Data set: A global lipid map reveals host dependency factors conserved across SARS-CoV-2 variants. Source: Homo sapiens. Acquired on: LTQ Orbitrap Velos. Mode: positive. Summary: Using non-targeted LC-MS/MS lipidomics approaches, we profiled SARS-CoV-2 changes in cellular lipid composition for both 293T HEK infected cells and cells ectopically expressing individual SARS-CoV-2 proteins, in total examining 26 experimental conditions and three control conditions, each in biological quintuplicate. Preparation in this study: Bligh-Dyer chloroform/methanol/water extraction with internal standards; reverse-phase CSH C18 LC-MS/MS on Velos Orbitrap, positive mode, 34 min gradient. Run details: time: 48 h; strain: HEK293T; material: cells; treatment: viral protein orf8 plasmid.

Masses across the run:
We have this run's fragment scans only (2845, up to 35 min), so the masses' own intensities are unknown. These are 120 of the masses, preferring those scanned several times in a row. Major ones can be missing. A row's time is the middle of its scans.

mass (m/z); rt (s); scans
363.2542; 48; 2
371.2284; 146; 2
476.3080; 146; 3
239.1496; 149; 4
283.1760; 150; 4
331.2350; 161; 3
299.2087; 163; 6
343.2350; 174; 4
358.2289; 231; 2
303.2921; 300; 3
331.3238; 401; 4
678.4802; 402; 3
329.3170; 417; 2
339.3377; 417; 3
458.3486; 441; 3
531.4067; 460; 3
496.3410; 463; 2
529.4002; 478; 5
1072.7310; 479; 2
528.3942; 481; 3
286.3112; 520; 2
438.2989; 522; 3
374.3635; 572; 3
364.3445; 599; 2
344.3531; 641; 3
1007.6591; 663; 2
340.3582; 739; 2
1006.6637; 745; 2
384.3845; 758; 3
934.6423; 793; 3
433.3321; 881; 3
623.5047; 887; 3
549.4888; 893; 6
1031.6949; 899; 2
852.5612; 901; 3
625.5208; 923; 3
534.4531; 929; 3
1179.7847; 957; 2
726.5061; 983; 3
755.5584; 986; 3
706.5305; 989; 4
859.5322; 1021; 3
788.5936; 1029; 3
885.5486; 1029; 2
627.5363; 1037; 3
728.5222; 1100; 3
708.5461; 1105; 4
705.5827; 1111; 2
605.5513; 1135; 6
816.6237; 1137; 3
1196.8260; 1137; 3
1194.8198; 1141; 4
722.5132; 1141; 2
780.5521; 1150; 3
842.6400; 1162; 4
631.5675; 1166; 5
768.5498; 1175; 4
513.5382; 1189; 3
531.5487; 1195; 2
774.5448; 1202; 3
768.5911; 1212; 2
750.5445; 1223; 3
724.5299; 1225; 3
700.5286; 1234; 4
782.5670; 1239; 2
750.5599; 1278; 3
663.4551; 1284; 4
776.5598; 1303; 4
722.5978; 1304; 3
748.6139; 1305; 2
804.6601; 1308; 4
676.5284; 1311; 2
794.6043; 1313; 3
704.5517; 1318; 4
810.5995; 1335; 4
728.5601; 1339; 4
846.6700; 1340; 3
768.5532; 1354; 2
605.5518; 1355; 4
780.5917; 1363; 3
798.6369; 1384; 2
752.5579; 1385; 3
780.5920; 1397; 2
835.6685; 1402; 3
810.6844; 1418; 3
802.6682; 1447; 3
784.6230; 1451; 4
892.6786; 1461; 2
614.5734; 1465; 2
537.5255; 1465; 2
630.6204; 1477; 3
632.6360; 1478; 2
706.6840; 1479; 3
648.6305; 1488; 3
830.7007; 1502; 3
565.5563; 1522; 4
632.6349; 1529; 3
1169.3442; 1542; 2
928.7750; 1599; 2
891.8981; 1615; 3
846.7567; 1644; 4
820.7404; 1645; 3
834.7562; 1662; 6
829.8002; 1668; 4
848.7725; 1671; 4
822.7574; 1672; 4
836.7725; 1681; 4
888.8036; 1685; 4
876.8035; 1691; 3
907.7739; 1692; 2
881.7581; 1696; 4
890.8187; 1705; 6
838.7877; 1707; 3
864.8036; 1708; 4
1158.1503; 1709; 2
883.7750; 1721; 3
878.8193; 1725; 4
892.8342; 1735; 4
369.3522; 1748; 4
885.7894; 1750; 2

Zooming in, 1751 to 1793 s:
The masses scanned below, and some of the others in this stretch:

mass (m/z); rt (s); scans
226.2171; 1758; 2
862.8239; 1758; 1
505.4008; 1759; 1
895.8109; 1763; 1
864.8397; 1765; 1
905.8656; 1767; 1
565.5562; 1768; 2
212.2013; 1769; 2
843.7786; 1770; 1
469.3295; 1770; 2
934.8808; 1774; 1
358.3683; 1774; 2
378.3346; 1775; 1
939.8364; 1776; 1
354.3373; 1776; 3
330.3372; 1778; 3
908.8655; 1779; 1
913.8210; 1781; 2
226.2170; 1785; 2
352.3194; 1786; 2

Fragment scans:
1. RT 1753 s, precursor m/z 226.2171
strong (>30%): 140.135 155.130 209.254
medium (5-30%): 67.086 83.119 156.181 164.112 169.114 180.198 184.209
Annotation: Ion formula probably C14H28NO+. A better scan would help confirm this. Some main peaks are unassigned, so the spectrum may be mixed.

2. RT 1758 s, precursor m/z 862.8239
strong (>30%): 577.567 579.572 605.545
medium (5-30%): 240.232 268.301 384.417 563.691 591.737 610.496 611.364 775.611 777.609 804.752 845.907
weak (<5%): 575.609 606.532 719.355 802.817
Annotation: Ion formula probably C55H108NO5+.

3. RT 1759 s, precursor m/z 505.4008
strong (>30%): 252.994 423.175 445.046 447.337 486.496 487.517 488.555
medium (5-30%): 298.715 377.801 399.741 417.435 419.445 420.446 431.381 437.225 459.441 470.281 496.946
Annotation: Ion formula probably C30H53N2O4+. A better scan would help confirm this. Some main peaks are unassigned, so the spectrum may be mixed.

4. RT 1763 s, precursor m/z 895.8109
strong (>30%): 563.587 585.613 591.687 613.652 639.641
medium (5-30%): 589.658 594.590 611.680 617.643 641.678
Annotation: Ion formula probably C57H108NaO5+. Another ion of the same compound would help confirm this.

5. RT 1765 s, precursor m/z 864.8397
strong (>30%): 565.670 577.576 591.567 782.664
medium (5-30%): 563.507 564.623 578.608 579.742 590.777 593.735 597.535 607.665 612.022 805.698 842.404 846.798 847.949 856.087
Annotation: Ion formula probably C55H110NO5+.

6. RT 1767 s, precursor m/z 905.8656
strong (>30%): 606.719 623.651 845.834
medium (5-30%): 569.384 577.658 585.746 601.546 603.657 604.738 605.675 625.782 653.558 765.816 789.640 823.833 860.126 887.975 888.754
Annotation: Ion formula probably C57H113N2O5+. Another ion of the same compound would help confirm this.

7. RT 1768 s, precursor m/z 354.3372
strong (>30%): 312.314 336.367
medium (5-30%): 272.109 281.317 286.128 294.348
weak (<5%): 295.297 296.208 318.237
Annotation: Ion formula probably C22H44NO2+. A better scan would help confirm this. Some main peaks are unassigned, so the spectrum may be mixed.

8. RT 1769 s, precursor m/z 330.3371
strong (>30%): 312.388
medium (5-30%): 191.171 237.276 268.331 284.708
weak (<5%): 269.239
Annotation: Ion formula probably C20H44NO2+. Some main peaks are unassigned, so the spectrum may be mixed.

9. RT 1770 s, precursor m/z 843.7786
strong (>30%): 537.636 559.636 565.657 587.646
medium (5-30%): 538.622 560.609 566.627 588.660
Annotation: Ion formula probably C53H104NaO5+. Another ion of the same compound would help confirm this.

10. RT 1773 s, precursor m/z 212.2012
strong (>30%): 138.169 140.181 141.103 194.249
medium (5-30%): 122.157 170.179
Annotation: Ion formula probably C13H26NO+. Some main peaks are unassigned, so the spectrum may be mixed.

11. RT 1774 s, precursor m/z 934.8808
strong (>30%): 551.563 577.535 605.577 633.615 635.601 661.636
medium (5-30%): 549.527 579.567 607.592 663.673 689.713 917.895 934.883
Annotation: Ion formula C59H116NO6+; adduct and structure open.

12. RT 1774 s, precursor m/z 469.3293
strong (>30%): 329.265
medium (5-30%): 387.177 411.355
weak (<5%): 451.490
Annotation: Ion formula probably C28H46NaO4+. A better scan would help confirm this.

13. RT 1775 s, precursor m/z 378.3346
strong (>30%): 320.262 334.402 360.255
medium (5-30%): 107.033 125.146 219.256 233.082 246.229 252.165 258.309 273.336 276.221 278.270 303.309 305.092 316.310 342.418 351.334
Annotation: Ion formula C22H45NNaO2+; adduct and structure open. Another ion of the same compound would help confirm this. Some main peaks are unassigned, so the spectrum may be mixed.

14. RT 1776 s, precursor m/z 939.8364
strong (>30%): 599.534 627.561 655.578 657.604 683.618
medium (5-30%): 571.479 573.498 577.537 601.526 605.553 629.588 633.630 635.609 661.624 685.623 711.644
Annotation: Ion formula probably C59H112NaO6+. A better scan would help confirm this.

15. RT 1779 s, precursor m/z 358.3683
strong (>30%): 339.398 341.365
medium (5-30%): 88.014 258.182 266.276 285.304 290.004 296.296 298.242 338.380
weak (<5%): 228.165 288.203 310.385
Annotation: Ion formula probably C22H48NO2+.

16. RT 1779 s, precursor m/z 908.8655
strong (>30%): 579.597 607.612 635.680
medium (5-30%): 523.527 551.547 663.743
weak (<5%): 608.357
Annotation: Ion formula C57H114NO6+; adduct and structure open. A better scan would help confirm this.

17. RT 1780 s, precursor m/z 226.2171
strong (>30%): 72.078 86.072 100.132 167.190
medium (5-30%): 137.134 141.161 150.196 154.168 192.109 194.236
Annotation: Ion formula probably C14H28NO+. A better scan would help confirm this. Some main peaks are unassigned, so the spectrum may be mixed.

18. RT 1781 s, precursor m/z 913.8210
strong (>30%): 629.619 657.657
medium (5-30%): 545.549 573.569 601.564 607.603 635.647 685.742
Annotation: Ion formula probably C57H110NaO6+.

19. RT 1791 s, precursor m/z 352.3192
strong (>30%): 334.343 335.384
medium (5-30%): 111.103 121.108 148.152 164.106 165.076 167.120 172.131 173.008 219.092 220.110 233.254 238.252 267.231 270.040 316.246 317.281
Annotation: Ion formula probably C20H43NNaO2+. Another ion of the same compound would help confirm this. Some main peaks are unassigned, so the spectrum may be mixed.

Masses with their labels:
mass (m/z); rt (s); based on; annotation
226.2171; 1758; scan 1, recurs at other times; tentatively C14H28NO+ (the spectrum may be mixed) (perhaps background, or a peak's tail)
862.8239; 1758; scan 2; tentatively C55H108NO5+
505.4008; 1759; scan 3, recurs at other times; tentatively C30H53N2O4+ (the spectrum may be mixed) (perhaps background, or a peak's tail)
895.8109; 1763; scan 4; tentatively C57H108NaO5+
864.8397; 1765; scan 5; tentatively C55H110NO5+
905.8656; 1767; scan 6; tentatively C57H113N2O5+
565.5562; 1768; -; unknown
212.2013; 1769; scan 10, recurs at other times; tentatively C13H26NO+ (the spectrum may be mixed) (perhaps background, or a peak's tail)
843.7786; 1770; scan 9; tentatively C53H104NaO5+
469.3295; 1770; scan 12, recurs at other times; tentatively C28H46NaO4+ (perhaps background, or a peak's tail)
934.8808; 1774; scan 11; probably C59H116NO6+
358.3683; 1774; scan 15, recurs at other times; tentatively C22H48NO2+ (perhaps background, or a peak's tail)
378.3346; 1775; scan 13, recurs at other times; probably C22H45NNaO2+ (the spectrum may be mixed) (perhaps background, or a peak's tail)
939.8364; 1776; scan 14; tentatively C59H112NaO6+
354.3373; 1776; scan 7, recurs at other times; tentatively C22H44NO2+ (the spectrum may be mixed) (perhaps background, or a peak's tail)
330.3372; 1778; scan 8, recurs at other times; tentatively C20H44NO2+ (the spectrum may be mixed) (perhaps background, or a peak's tail)
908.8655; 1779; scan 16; probably C57H114NO6+
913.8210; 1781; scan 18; tentatively C57H110NaO6+
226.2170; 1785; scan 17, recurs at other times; tentatively C14H28NO+ (the spectrum may be mixed) (perhaps background, or a peak's tail)
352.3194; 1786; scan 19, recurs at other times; tentatively C20H43NNaO2+ (the spectrum may be mixed) (perhaps background, or a peak's tail)